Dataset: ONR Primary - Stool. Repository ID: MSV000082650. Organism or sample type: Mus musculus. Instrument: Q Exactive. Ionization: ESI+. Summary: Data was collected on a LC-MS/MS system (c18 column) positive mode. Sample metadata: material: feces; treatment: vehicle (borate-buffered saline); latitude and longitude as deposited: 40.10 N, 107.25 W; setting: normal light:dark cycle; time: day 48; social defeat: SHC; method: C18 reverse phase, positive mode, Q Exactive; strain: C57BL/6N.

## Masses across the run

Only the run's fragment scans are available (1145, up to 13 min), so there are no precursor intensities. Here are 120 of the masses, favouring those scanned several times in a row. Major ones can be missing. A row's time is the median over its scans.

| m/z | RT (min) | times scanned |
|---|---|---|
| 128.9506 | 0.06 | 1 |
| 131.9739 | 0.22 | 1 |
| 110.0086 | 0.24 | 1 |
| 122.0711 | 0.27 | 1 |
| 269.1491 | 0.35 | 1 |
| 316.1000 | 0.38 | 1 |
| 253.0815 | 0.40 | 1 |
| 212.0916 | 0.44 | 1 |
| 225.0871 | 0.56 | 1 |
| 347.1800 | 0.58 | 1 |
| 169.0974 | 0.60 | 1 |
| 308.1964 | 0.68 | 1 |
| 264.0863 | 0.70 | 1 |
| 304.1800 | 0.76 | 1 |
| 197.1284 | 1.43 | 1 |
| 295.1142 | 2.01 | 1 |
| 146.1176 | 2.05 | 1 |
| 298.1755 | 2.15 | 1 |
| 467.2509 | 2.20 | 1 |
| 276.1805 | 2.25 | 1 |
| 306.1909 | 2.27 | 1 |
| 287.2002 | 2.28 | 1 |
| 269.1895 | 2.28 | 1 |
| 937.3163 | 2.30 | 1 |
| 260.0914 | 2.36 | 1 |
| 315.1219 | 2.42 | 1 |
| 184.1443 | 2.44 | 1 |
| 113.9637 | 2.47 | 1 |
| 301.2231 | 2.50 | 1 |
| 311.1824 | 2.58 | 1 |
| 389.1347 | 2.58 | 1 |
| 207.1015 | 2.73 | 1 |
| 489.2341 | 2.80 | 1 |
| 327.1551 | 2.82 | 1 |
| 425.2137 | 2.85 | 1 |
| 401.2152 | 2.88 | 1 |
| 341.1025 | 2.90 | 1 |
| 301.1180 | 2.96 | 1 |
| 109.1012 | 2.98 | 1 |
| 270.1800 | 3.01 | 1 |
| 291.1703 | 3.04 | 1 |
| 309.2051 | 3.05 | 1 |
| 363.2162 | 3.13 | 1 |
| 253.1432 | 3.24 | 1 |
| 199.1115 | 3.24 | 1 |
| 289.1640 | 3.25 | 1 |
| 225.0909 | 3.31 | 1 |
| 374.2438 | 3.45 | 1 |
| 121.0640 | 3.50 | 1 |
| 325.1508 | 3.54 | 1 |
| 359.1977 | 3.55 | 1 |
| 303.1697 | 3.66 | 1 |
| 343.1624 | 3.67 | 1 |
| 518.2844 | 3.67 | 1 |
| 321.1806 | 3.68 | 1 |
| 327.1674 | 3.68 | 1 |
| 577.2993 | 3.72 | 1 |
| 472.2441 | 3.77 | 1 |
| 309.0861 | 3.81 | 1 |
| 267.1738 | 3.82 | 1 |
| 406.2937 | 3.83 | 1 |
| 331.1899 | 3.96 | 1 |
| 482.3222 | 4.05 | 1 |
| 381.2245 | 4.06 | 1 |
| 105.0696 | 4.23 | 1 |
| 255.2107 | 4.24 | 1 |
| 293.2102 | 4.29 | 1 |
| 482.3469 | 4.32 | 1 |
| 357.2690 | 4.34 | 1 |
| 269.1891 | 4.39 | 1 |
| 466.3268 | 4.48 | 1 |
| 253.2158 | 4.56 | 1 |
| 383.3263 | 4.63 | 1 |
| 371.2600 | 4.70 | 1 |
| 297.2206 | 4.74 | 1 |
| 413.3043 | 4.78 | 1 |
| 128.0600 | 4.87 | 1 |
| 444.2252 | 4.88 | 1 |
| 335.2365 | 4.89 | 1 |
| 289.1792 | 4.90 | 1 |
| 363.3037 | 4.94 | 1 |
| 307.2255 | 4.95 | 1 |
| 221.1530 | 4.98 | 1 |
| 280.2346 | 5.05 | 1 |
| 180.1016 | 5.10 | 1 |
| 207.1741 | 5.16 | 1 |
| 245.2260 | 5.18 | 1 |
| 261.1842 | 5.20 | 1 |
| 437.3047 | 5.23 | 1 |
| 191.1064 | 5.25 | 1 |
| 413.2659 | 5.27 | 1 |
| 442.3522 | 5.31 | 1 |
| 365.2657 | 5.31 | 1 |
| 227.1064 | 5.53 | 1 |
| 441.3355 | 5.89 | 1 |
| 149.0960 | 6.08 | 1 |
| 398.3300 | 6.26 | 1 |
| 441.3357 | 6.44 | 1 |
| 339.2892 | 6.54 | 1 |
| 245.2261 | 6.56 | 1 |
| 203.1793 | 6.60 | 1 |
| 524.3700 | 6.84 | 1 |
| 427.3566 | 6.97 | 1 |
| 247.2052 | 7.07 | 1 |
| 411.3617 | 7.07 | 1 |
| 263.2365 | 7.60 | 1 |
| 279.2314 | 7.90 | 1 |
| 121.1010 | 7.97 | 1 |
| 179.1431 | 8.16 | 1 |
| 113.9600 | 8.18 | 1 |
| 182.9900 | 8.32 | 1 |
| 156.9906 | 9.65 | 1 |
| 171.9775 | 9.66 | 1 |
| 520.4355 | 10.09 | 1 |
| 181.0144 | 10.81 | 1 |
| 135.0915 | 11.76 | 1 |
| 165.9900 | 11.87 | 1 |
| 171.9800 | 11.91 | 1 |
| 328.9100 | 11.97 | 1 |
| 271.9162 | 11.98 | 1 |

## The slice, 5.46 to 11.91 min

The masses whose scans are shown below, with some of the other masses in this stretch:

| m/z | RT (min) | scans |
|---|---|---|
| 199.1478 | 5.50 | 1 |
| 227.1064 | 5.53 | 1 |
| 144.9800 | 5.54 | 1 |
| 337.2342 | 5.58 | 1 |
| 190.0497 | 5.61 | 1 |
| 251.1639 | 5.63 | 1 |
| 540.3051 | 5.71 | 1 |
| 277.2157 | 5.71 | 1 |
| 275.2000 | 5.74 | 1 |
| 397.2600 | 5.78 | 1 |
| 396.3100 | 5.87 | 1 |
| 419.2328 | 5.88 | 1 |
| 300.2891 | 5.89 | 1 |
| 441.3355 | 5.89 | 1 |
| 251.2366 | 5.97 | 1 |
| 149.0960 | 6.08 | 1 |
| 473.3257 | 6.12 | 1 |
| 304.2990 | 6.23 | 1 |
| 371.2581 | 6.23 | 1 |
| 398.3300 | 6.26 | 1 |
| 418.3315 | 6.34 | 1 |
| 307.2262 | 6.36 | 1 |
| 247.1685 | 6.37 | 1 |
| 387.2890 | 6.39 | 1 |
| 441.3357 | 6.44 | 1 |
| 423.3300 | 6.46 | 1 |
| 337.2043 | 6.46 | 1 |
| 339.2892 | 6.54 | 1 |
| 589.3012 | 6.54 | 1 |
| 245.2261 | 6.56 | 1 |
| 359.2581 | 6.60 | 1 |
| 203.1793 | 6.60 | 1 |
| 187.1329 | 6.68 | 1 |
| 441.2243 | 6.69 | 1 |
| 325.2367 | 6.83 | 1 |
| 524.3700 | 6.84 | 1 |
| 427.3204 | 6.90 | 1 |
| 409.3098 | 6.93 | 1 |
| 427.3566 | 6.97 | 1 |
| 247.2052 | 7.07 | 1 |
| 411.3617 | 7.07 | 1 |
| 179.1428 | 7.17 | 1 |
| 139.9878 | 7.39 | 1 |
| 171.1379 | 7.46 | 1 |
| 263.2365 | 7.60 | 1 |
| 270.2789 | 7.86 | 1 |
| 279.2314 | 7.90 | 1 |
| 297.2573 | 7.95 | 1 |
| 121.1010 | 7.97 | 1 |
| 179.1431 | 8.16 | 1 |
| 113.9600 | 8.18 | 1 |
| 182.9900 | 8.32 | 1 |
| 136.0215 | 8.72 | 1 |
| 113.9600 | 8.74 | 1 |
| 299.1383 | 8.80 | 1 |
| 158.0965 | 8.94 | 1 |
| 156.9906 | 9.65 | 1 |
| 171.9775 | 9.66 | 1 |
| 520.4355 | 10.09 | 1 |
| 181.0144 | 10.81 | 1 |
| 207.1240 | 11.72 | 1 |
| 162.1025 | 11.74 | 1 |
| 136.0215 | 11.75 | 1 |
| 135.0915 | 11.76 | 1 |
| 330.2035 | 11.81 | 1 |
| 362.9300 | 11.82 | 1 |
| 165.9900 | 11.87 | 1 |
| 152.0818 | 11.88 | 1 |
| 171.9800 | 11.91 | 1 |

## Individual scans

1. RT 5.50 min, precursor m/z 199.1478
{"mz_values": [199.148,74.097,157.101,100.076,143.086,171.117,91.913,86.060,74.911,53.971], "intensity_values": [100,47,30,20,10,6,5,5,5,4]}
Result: The ion is C15H19+. This scan alone may not settle the call.

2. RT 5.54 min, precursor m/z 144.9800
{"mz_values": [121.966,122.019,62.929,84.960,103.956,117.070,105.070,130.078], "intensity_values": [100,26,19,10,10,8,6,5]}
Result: Reads as inorganic or metal-containing ion. Confidence 0.80.

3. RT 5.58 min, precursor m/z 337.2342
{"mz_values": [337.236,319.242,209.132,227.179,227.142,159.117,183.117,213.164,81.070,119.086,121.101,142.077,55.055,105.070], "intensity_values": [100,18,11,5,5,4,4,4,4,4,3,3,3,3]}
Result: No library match. No formula scored well. Small ions: 121.101 C9H13+, 119.086 C9H11+, 105.070 C8H9+, 81.070 C6H9+, 55.055 C4H7+.

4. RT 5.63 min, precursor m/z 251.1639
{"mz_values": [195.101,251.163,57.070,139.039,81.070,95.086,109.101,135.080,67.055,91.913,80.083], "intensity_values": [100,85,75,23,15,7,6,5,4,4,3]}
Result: Tentatively 3,5-Di-Tert-Butyl-4-Hydroxybenzoic Acid, CC(C)(C)c1cc(C(=O)O)cc(C(C)(C)C)c1O (C15H22O3, [M+H]+). Confidence 0.70.
Peak assignments:
  57.070: C4H9+
  67.055: C5H7+
  81.070: C6H9+
  95.086: C7H11+
  109.101: C8H13+
  135.080: C9H11O+
  139.039: C7H7O3+
  195.101: C11H15O3+ loss of C4H8
  251.163: precursor
Structure candidates for C15H22O3 [M+H]+, most likely first:
  3,5-Di-Tert-Butyl-4-Hydroxybenzoic Acid, CC(C)(C)c1cc(C(=O)O)cc(C(C)(C)C)c1O (0.70)
  none of these (0.30)

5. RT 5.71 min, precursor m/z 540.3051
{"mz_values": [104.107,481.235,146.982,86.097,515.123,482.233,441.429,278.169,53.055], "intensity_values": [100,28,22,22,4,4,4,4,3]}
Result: Likely formula C26H48NO7P ([M+Na]+, ion C26H48NNaO7P+). Confidence 0.98.
Peak assignments:
  86.097: C5H12N+
  104.107: C5H14NO+
  146.982: C2H5NaO4P+

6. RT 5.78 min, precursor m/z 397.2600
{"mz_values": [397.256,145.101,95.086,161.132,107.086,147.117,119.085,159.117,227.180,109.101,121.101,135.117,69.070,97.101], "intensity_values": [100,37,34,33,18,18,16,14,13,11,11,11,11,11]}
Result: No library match. No formula scored well. Small ions: 161.132 C12H17+, 159.117 C12H15+, 147.117 C11H15+, 145.101 C11H13+, 135.117 C10H15+, 121.101 C9H13+, 119.085 C9H11+, 109.101 C8H13+, 107.086 C8H11+, 97.101 C7H13+, 95.086 C7H11+, 69.070 C5H9+.

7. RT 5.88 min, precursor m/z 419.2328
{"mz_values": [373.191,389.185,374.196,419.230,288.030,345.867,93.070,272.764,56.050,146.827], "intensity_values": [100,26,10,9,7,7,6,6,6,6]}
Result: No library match. Tentative formulas, best first: C26H31N2O3+ 0.52. If right, neutral C26H30N2O3, [M+H]+. Under C26H31N2O3+: assigned product ions: 389.185 C24H25N2O3+, 373.191 C24H25N2O2+, 93.070 C7H9+, 56.050 C3H6N+. Mass differences fit C2H6O to 373.191.

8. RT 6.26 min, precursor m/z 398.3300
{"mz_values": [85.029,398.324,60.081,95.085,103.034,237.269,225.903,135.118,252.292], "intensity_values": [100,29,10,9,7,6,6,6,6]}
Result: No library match. No formula scored well. Small ions: 95.085 C7H11+, 85.029 C4H5O2+, 60.081 C3H10N+.

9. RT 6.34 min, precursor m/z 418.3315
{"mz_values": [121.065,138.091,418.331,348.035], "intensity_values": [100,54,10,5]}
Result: Likely formula C26H43NO3 ([M+H]+, ion C26H44NO3+). Confidence 0.80.
Peak assignments:
  121.065: C8H9O+
  138.091: C8H12NO+
  418.331: precursor

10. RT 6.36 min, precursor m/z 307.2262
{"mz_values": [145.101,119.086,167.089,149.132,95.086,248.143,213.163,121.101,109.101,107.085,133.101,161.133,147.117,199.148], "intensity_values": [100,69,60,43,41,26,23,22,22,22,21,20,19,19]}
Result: Likely formula C19H30O3 ([M+H]+, ion C19H31O3+). Confidence 0.73.
Peak assignments:
  95.086: C7H11+
  107.085: C8H11+
  109.101: C8H13+
  119.086: C9H11+
  121.101: C9H13+
  133.101: C10H13+
  145.101: C11H13+
  147.117: C11H15+
  149.132: C11H17+
  161.133: C12H17+
  213.163: C16H21+
Structure candidates for C19H30O3 [M+H]+, most likely first:
  Oxandrolone, CC12COC(=O)CC1CCC1C2CCC2(C)C1CCC2(C)O (0.11)
  CC12CCC(O)CC1CCC1C2CCC2(C)C(O)C(=O)CC12 (0.11)
  CC(=O)OC1CCC2(C)C(CCC3C(C=O)C(C)CCC32)C1 (0.07)
  CC12CCC(=O)OC1CCC1C2CCC2(C)C1CCC2(C)O (0.05)
  3beta-Hydroxy-homo-17a-oxa-5alpha-androstan-17-one, CC12CCC3C(CCC4CC(O)CCC43C)C1CCC(=O)O2 (0.04)
  none of these (0.62)

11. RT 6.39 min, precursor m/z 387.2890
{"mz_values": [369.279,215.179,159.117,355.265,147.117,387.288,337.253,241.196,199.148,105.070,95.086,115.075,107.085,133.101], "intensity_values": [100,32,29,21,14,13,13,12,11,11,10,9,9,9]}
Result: [M+H-2H2O]+ of C25H42O5; a weak lead is Cholic Acid, Methyl Ester, COC(=O)CCC(C)C1CCC2C3C(O)CC4CC(O)CCC4(C)C3CC(O)C12C or something close to it. Confidence 0.58. Likely class: Steroids and steroid derivatives.
Peak assignments:
  95.086: C7H11+
  105.070: C8H9+
  107.085: C8H11+
  115.075: C6H11O2+
  133.101: C10H13+
  147.117: C11H15+
  159.117: C12H15+
  199.148: C15H19+
  215.179: C16H23+
  241.196: C18H25+
  337.253: C24H33O+
  369.279: C25H37O2+ loss of H2O
  387.288: precursor

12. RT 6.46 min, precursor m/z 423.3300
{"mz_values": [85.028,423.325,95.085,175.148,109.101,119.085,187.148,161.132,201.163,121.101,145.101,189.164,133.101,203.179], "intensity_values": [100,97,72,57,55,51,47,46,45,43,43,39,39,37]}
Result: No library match. No formula scored well. Small ions: 161.132 C12H17+, 145.101 C11H13+, 133.101 C10H13+, 121.101 C9H13+, 119.085 C9H11+, 109.101 C8H13+, 95.085 C7H11+, 85.028 C4H5O2+.

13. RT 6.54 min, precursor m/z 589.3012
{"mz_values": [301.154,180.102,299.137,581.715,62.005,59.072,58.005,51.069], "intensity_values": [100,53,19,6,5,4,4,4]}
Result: Likely formula C33H40N4O6 ([M+H]+, ion C33H41N4O6+). Confidence 0.92.
Peak assignments:
  180.102: C10H14NO2+
  299.137: C14H21NO6+•
  301.154: C17H21N2O3+

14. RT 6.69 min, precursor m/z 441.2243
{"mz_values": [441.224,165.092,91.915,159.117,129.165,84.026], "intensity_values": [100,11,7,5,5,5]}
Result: Likely COCC(Cc1ccc(OC)c(OC)c1)C(COC)Cc1ccc(OC)c(OC)c1 (C24H34O6, [M+Na]+).

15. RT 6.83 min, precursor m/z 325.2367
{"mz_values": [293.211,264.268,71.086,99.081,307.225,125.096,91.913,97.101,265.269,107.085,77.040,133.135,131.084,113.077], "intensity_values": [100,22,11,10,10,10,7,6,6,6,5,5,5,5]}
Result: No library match. Tentative formulas, best first: C19H33O4+ 0.95. If right, neutral C19H32O4, [M+H]+. Under C19H33O4+: peaks explained: 293.211 C18H29O3+, 125.096 C8H13O+, 107.085 C8H11+, 99.081 C6H11O+, 97.101 C7H13+, 71.086 C5H11+. Mass differences fit CH4O to 293.211.

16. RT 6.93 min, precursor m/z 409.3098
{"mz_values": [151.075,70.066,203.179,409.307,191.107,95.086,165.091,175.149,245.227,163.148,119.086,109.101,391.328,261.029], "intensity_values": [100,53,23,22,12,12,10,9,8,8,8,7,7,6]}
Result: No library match. No formula scored well. Small ions: 163.148 C12H19+, 119.086 C9H11+, 109.101 C8H13+, 95.086 C7H11+, 70.066 C4H8N+.

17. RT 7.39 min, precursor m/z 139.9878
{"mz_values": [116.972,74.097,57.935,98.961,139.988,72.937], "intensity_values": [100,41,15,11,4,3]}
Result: Reads as inorganic or metal-containing ion. This scan alone may not settle the call. Confidence 0.78.

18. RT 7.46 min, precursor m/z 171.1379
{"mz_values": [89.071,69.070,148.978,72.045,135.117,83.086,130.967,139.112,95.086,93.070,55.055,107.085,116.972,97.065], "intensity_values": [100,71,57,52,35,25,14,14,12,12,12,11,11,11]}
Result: Likely formula C10H18O2 ([M+H]+, ion C10H19O2+).

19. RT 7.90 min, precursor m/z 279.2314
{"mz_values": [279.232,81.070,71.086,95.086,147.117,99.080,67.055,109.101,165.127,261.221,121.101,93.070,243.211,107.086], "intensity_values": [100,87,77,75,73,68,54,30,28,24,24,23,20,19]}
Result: The ion is C18H31O2+. Confidence 1.00.
Peak assignments:
  67.055: C5H7+
  71.086: C5H11+
  81.070: C6H9+
  93.070: C7H9+
  95.086: C7H11+
  99.080: C6H11O+
  107.086: C8H11+
  109.101: C8H13+
  121.101: C9H13+
  147.117: C11H15+
  165.127: C11H17O+
  243.211: C18H27+ loss of 2 H2O
  261.221: C18H29O+ loss of H2O
  279.232: precursor

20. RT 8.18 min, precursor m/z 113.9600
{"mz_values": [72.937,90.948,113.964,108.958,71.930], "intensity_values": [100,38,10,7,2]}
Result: Reads as inorganic or metal-containing ion. Confidence 0.80.

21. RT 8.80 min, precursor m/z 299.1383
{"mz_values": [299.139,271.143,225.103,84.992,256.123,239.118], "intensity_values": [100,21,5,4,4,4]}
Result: Likely formula C17H18N2O3 ([M+H]+, ion C17H19N2O3+). Confidence 0.72.
Peak assignments:
  84.992: C3HO3+
  239.118: C15H15N2O+ loss of C2H4O2
  271.143: C16H19N2O2+ loss of CO
  299.139: precursor
Structure candidates for C17H18N2O3 [M+H]+, most likely first:
  COC(=O)N1C(=O)C(=Cc2[nH]c(C)cc2C)C2=CCCC=C21 (0.33)
  C=CNc1ccc(-c2ccc(NC=O)c(OC)c2)cc1OC (0.09)
  COC(=O)Cc1ccc(-n2nc(C)c3c2CCCC3=O)cc1 (0.05)
  none of these (0.53)

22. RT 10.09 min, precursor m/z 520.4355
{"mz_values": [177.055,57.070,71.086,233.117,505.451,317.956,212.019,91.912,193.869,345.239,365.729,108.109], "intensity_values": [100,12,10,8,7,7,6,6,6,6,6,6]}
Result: Likely formula C32H54O4 ([M+NH4]+, ion C32H58NO4+). This scan alone may not settle the call. Confidence 0.88.
Peak assignments:
  57.070: C4H9+
  71.086: C5H11+
  177.055: C10H9O3+
  233.117: C14H17O3+
Structure candidates for C32H54O4 [M+NH4]+, most likely first:
  Docosyl trans-ferulate, CCCCCCCCCCCCCCCCCCCCCCOC(=O)C=Cc1ccc(O)c(OC)c1 (0.10)
  docosyl (E)-3-(3-hydroxy-4-methoxyphenyl)prop-2-enoate, CCCCCCCCCCCCCCCCCCCCCCOC(=O)C=Cc1ccc(OC)c(O)c1 (in silico) (0.03)
  none of these (0.87)

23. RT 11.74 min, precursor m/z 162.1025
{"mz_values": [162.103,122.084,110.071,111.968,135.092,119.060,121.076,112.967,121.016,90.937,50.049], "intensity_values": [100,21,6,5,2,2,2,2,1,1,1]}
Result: Likely formula C9H11N3 ([M+H]+, ion C9H12N3+). Confidence 0.76.
Peak assignments:
  110.071: C5H8N3+ loss of C4H4
  119.060: C7H7N2+ loss of C2H5N
  121.076: C7H9N2+ loss of C2H3N
  122.084: C7H10N2+•
  135.092: C8H11N2+ loss of HCN
  162.103: precursor

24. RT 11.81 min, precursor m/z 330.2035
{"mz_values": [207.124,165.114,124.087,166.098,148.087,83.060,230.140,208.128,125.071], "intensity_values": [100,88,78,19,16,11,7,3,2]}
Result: Best ion formula, uncertain: C16H24N7O+. This ion alone may not settle the call. Confidence 0.51.
Peak assignments:
  83.060: C4H7N2+
  124.087: C6H10N3+
  148.087: C8H10N3+
  165.114: C8H13N4+
  166.098: C8H12N3O+
  207.124: C10H15N4O+
  230.140: C12H16N5+

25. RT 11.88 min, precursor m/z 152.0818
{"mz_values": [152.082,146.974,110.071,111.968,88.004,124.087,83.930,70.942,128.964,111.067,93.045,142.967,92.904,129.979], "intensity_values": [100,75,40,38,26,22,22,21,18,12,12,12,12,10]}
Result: Best ion formula, uncertain: C7H10N3O+.

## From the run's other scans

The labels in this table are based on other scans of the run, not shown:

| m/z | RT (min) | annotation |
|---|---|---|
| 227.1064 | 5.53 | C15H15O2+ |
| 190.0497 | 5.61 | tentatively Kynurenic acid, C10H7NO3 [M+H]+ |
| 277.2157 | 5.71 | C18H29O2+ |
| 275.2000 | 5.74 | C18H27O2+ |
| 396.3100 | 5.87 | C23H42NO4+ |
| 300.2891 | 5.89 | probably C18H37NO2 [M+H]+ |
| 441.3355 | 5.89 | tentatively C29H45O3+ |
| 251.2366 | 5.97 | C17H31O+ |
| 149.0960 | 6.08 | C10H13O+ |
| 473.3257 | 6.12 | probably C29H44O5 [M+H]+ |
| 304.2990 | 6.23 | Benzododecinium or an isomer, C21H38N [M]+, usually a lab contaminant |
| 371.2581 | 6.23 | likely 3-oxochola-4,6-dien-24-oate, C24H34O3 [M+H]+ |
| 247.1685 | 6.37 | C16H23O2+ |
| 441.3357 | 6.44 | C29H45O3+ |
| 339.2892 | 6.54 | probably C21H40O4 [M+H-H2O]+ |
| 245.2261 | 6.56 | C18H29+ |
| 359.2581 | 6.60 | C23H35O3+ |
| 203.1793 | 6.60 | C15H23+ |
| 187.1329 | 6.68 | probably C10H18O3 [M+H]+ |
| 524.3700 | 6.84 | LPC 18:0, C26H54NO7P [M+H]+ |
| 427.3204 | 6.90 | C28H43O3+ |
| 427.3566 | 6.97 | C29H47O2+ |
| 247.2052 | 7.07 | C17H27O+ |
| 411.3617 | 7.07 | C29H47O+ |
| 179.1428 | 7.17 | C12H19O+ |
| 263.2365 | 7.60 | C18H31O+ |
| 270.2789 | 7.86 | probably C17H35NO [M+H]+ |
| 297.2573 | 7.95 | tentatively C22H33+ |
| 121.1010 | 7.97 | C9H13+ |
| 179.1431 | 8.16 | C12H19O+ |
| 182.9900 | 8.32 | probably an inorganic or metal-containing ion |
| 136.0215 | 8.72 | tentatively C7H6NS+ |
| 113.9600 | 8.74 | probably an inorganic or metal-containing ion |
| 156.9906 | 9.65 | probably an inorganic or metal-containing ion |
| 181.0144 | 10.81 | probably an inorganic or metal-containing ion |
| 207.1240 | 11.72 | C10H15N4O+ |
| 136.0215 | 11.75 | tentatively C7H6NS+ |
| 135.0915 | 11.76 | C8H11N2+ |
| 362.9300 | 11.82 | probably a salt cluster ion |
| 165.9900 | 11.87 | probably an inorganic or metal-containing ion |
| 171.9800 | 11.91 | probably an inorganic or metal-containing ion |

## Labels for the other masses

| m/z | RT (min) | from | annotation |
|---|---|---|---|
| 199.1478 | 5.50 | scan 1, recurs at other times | probably C15H19+ (perhaps background, or a peak's tail) |
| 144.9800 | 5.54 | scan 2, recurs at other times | probably an inorganic or metal-containing ion (perhaps background, or a peak's tail) |
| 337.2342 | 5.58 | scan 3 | unassigned |
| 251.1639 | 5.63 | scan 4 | tentatively 3,5-Di-Tert-Butyl-4-Hydroxybenzoic Acid, C15H22O3 [M+H]+, usually a lab contaminant |
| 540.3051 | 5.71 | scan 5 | probably C26H48NO7P [M+Na]+ |
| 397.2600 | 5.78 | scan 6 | unassigned |
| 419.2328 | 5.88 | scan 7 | unassigned |
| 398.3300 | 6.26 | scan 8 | unassigned |
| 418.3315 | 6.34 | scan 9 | probably C26H43NO3 [M+H]+ |
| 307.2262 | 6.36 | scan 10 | probably C19H30O3 [M+H]+ |
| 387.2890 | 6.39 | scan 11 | tentatively Cholic Acid, Methyl Ester or an isomer, C25H42O5 [M+H-2H2O]+ |
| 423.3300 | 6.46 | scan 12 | unassigned |
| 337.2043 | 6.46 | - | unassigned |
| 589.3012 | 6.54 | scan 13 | probably C33H40N4O6 [M+H]+ |
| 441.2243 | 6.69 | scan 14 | likely COCC(Cc1ccc(OC)c(OC)c1)C(COC)Cc1ccc(OC)c(OC)c1, C24H34O6 [M+Na]+ |
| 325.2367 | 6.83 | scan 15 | unassigned |
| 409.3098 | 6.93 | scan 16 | unassigned |
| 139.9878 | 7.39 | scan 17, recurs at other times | probably an inorganic or metal-containing ion (perhaps background, or a peak's tail) |
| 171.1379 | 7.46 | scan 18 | probably C10H18O2 [M+H]+ |
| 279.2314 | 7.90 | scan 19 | C18H31O2+ |
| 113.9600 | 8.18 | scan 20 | probably an inorganic or metal-containing ion |
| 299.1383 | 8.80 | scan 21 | probably C17H18N2O3 [M+H]+ |
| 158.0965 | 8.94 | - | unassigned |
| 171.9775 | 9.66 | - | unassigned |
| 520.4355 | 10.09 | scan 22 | probably C32H54O4 [M+NH4]+ |
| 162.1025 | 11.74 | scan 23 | probably C9H11N3 [M+H]+ |
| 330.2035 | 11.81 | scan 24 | tentatively C16H24N7O+ |
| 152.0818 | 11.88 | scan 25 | tentatively C7H10N3O+ |